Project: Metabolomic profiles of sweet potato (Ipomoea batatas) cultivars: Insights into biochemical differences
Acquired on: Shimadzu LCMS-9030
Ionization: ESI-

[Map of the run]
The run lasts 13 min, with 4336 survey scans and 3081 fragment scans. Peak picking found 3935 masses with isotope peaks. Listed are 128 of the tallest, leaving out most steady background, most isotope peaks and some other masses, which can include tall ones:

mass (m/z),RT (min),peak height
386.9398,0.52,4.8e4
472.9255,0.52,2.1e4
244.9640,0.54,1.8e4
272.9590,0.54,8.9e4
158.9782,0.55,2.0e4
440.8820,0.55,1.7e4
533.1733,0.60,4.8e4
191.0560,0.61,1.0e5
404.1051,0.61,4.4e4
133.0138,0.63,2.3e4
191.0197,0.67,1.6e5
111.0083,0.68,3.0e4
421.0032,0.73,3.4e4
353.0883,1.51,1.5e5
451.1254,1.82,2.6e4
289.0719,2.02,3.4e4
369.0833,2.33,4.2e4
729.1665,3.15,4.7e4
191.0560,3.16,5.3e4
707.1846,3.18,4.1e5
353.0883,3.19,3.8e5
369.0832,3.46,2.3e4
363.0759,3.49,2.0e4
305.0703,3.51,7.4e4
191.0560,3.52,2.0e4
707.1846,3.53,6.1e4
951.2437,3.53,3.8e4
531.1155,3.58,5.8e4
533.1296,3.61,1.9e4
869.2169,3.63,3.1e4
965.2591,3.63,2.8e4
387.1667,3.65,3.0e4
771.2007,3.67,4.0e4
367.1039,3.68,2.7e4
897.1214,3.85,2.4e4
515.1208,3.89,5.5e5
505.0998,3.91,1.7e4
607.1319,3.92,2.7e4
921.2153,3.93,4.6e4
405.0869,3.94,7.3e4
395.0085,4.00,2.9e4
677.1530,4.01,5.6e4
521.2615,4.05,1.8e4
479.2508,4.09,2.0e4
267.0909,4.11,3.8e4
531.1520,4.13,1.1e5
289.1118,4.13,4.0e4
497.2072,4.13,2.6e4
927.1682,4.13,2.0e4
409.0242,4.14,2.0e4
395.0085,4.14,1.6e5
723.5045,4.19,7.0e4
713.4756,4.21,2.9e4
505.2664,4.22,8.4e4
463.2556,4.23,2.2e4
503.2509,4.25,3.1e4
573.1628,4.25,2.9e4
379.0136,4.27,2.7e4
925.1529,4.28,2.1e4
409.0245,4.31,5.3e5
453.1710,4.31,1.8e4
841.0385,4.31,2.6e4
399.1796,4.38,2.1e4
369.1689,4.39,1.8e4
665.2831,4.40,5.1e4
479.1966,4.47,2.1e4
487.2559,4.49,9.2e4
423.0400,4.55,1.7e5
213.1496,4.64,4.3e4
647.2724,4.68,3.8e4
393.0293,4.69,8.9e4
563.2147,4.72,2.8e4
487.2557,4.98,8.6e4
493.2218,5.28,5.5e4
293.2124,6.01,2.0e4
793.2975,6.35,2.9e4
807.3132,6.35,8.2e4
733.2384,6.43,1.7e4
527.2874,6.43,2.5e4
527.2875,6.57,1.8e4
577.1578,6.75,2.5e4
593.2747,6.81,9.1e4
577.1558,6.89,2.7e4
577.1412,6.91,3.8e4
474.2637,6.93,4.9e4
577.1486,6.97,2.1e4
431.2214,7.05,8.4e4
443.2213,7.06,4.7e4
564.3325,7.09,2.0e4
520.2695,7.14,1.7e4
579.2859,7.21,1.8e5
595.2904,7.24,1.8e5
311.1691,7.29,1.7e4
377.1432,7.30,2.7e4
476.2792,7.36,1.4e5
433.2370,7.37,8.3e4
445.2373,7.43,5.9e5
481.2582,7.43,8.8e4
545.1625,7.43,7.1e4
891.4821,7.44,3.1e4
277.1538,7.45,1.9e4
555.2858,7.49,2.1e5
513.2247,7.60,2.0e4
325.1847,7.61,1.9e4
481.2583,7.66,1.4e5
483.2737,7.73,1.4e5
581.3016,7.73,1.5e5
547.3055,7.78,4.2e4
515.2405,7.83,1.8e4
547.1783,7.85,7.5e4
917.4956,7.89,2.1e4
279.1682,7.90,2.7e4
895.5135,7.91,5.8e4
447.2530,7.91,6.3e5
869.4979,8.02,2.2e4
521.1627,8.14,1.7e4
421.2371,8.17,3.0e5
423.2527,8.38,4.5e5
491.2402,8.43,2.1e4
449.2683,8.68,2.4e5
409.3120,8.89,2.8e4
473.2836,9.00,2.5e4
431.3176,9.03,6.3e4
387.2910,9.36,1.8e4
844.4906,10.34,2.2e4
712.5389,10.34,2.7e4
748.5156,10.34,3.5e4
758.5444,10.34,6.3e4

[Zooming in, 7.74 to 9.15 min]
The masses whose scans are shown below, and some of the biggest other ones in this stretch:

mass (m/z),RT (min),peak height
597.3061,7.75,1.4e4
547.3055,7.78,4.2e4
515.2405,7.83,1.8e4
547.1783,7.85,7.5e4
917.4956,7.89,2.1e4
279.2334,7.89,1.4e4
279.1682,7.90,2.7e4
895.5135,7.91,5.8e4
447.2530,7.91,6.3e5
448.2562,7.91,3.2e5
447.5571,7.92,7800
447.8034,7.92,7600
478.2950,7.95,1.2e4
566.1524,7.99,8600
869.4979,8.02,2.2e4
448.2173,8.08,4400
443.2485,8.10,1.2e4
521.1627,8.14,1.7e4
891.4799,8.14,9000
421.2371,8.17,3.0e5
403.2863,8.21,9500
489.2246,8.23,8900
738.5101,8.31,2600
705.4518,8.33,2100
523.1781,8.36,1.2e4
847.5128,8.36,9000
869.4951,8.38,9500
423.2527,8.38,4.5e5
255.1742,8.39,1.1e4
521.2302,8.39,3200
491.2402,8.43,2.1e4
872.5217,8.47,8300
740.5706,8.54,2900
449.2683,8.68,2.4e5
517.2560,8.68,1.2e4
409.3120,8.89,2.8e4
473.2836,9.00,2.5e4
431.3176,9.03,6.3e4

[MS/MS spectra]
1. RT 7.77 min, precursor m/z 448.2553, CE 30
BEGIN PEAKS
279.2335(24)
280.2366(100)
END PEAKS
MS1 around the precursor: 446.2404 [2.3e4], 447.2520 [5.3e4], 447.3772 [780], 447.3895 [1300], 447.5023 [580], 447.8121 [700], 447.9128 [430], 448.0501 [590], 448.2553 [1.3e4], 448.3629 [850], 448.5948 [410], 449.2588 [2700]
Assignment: The ion is C22H40O7P-. What was isolated is the M+1 isotope of that ion.

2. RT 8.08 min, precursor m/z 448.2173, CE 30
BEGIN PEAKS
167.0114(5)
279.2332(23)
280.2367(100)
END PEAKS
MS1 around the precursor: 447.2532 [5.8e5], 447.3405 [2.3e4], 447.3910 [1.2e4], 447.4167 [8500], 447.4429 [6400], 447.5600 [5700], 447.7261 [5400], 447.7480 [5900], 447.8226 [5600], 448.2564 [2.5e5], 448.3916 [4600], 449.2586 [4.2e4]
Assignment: Likely multiply charged ion. Another ion of the same compound would help confirm this. The spectrum may be mixed.

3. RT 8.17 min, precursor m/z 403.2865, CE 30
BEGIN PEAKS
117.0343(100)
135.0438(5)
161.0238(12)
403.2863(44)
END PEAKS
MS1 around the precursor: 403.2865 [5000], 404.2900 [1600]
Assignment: Ion C25H39O4-, likely [M-H]- of C25H40O4; structure open.
Annotated peaks: m/z 403.2863 precursor | m/z 161.0238 C9H5O3- | m/z 117.0343 C8H5O-
Chance of each structure for C25H40O4 [M-H]-: bis(2-ethylhexyl) 2-phenylpropanedioate, CCCCC(CC)COC(=O)C(C(=O)OCC(CC)CCCC)c1ccccc1 (0.12) | hexadecyl 3-(3,5-dihydroxyphenyl)prop-2-enoate, CCCCCCCCCCCCCCCCOC(=O)C=Cc1cc(O)cc(O)c1 (0.10) | other (0.78)

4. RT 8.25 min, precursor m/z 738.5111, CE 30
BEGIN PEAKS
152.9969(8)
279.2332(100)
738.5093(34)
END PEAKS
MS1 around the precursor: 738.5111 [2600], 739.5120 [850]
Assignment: Ion C41H73NO8P-, likely [M-H]- of C41H74NO8P; structure open. Likely class: Glycerophospholipids.
Annotated peaks: m/z 738.5093 precursor | m/z 279.2332 C18H31O2-

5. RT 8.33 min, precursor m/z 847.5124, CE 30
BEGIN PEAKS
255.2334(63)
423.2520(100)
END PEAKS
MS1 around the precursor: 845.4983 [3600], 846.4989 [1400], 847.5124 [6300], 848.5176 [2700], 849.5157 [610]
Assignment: The ion is C40H81O14P2-. Likely class: Glycerophospholipids. Another ion of the same compound would help confirm this.
Annotated peaks: m/z 423.2520 C20H40O7P- | m/z 255.2334 C16H31O2-

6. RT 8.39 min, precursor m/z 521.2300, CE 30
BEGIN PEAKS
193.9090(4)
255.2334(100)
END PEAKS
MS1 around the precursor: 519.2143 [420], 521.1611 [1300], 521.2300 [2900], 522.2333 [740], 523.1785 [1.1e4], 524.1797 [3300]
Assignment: Formula candidates: C29H33N2O7-, score 0.34.

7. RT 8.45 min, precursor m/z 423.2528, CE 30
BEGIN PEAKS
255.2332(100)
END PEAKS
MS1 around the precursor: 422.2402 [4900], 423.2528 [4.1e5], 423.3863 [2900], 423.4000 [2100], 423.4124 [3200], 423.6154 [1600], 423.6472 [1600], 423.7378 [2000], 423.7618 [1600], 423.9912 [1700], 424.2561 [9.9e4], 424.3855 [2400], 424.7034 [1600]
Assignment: Ion C20H40O7P-, likely [M-H]- of C20H41O7P; structure open. Likely class: Glycerophospholipids.
Annotated peaks: m/z 255.2332 C16H31O2-
Chance of each structure for C20H41O7P [M-H]-: CCCCCCCCCCCCCCCC(=O)OCC(O)COP(=O)(O)OC (0.46) | CCCCCCCCCCCCCCCC(=O)OC(CO)COP(=O)(O)OC (in silico) (0.04) | other (0.50)

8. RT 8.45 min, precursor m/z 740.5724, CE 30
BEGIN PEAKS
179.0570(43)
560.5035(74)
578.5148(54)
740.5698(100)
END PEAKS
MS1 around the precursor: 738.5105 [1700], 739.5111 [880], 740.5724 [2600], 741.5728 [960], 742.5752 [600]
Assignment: Ion C42H78NO9-, likely [M-H]- of C42H79NO9; structure open. Likely class: Sphingolipids.
Annotated peaks: m/z 740.5698 precursor | m/z 578.5148 C36H68NO4- | m/z 560.5035 C36H66NO3-

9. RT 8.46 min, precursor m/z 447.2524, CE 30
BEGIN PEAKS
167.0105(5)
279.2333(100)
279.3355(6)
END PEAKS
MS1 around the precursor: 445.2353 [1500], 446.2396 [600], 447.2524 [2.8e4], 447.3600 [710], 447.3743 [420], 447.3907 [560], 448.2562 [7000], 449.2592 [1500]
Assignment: [M-H]- of C22H41O7P; a weak lead is CCCCCC=CCC=CCCCCCCCC(=O)OCC(O)COP(=O)(O)OC or something close to it. Likely class: Glycerophospholipids.
Annotated peaks: m/z 279.2333 C18H31O2- | m/z 167.0105 C4H8O5P-

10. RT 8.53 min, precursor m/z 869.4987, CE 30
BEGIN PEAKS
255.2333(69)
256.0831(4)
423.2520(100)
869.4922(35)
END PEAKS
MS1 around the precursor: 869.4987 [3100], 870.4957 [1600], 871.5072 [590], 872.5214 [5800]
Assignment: Elutes with scan 7, and together they fit one molecule, C20H41O7P, as [M-H]- there and [2M+Na-2H]- here. From this scan alone: A weak lead: PI 34:2, C43H79O13P, [M+Cl]-. Another ion of the same compound would help confirm this.
Annotated peaks: m/z 869.4922 precursor | m/z 255.2333 C16H31O2-

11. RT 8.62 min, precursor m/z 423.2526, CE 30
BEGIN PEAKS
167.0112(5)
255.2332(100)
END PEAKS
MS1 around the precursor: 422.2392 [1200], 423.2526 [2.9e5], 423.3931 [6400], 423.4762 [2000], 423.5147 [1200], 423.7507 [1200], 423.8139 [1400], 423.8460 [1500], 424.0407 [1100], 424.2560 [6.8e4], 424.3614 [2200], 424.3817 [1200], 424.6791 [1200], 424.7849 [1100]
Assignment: [M-H]- of C20H41O7P; a weak lead is CCCCCCCCCCCCCCCC(=O)OCC(O)COP(=O)(O)OC or something close to it. Likely class: Glycerophospholipids.
Annotated peaks: m/z 255.2332 C16H31O2- | m/z 167.0112 C4H8O5P-

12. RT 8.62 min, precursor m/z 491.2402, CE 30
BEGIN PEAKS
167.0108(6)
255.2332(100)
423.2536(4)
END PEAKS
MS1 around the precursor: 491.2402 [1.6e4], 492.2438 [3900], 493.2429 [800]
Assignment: Appears at about the same time as scan 11, and the two masses fit one molecule, C20H41O7P, as [M-H]- there and [M-H+HCOONa]- here. The ion is then C21H41NaO9P-.
Annotated peaks: m/z 255.2332 C16H31O2-

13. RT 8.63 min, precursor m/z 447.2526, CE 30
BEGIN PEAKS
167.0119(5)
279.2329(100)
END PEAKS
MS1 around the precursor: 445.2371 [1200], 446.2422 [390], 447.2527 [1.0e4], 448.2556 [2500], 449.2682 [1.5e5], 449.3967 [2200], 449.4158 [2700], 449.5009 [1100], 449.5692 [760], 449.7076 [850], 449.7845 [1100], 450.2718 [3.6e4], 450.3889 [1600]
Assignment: [M-H]- of C22H41O7P; a weak lead is CCCCCC=CCC=CCCCCCCCC(=O)OCC(O)COP(=O)(O)OC or something close to it. Likely class: Glycerophospholipids.
Annotated peaks: m/z 279.2329 C18H31O2- | m/z 167.0119 C4H8O5P-

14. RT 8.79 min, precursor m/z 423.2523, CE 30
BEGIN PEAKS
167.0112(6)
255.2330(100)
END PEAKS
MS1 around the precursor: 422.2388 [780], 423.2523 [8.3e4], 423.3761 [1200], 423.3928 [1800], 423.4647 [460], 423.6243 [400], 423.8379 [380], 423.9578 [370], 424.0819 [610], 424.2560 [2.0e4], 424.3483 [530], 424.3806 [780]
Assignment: [M-H]- of C20H41O7P; a weak lead is CCCCCCCCCCCCCCCC(=O)OCC(O)COP(=O)(O)OC or something close to it. Likely class: Glycerophospholipids.
Annotated peaks: m/z 255.2330 C16H31O2- | m/z 167.0112 C4H8O5P-

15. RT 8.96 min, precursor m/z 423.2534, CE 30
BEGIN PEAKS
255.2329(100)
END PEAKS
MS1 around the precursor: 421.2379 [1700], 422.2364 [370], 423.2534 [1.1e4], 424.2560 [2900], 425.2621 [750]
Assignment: [M-H]- of C20H41O7P; a weak lead is CCCCCCCCCCCCCCCC(=O)OCC(O)COP(=O)(O)OC or something close to it. Likely class: Glycerophospholipids.
Annotated peaks: m/z 255.2329 C16H31O2-

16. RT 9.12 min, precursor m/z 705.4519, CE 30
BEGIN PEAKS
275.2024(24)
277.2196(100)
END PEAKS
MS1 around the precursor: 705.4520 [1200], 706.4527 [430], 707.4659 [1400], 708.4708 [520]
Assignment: Best ion formula, uncertain: C40H66O8P-. This scan alone may not settle the call.

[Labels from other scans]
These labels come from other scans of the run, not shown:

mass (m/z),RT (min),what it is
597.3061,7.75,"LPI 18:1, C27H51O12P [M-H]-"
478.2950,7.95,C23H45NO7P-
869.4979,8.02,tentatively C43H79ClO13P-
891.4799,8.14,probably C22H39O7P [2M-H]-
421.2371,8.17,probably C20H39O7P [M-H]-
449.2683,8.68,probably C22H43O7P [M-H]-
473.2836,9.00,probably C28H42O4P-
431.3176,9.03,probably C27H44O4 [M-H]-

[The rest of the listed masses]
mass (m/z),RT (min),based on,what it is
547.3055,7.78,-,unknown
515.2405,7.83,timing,probably [M-H+HCOONa]- of the molecule that gives 447.2530 (tentatively CCCCCC=CCC=CCCCCCCCC(=O)OCC(O)COP(=O)(O)OC or an isomer)
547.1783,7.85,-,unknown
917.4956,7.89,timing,probably [2M+Na-2H]- of the molecule that gives 447.2530 (tentatively CCCCCC=CCC=CCCCCCCCC(=O)OCC(O)COP(=O)(O)OC or an isomer)
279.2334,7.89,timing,probably an in-source fragment of the molecule that gives 447.2530 (tentatively CCCCCC=CCC=CCCCCCCCC(=O)OCC(O)COP(=O)(O)OC or an isomer)
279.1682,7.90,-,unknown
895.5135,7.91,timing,probably [2M-H]- of the molecule that gives 447.2530 (tentatively CCCCCC=CCC=CCCCCCCCC(=O)OCC(O)COP(=O)(O)OC or an isomer)
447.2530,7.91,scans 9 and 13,"tentatively CCCCCC=CCC=CCCCCCCCC(=O)OCC(O)COP(=O)(O)OC or an isomer, C22H41O7P [M-H]-"
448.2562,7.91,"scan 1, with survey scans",probably an isotope peak of 447.2530
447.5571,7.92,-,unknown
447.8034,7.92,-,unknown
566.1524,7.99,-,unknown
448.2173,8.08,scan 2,probably a multiply charged ion
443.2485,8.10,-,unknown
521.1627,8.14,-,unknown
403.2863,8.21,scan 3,probably C25H40O4 [M-H]-
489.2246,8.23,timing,probably [M-H+HCOONa]- of the molecule that gives 421.2371 (C20H39O7P)
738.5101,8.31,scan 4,probably C41H74NO8P [M-H]-
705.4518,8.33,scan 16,tentatively C40H66O8P-
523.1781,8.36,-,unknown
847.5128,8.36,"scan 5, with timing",probably [2M-H]- of the molecule that gives 423.2527 (tentatively CCCCCCCCCCCCCCCC(=O)OCC(O)COP(=O)(O)OC or an isomer)
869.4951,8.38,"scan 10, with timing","tentatively PI 34:2, C43H79O13P [M+Cl]-, though it may just be [2M+Na-2H]- of the molecule that gives 423.2527 (tentatively CCCCCCCCCCCCCCCC(=O)OCC(O)COP(=O)(O)OC or an isomer)"
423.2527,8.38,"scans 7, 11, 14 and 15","tentatively CCCCCCCCCCCCCCCC(=O)OCC(O)COP(=O)(O)OC or an isomer, C20H41O7P [M-H]-"
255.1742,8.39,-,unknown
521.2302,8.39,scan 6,unknown
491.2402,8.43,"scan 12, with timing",probably [M-H+HCOONa]- of the molecule that gives 423.2527 (tentatively CCCCCCCCCCCCCCCC(=O)OCC(O)COP(=O)(O)OC or an isomer)
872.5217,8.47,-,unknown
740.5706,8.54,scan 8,probably C42H79NO9 [M-H]-
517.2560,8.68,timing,probably [M-H+HCOONa]- of the molecule that gives 449.2683 (C22H43O7P)
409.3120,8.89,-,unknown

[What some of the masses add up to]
- At 7.91 min, 5 masses probably come from one molecule, tentatively CCCCCC=CCC=CCCCCCCCC(=O)OCC(O)COP(=O)(O)OC or an isomer (C22H41O7P): 447.2530 [M-H]-, 515.2405 [M-H+HCOONa]-, 895.5135 [2M-H]-, 917.4956 [2M+Na-2H]- and 279.2334 fragment.
- At 8.17 min, 2 masses probably come from one molecule, C20H39O7P: 421.2371 [M-H]- and 489.2246 [M-H+HCOONa]-.
- At 8.38 min, 3 masses probably come from one molecule, tentatively CCCCCCCCCCCCCCCC(=O)OCC(O)COP(=O)(O)OC or an isomer (C20H41O7P): 423.2527 [M-H]-, 491.2402 [M-H+HCOONa]- and 847.5128 [2M-H]-.
- At 8.68 min, 2 masses probably come from one molecule, C22H43O7P: 449.2683 [M-H]- and 517.2560 [M-H+HCOONa]-.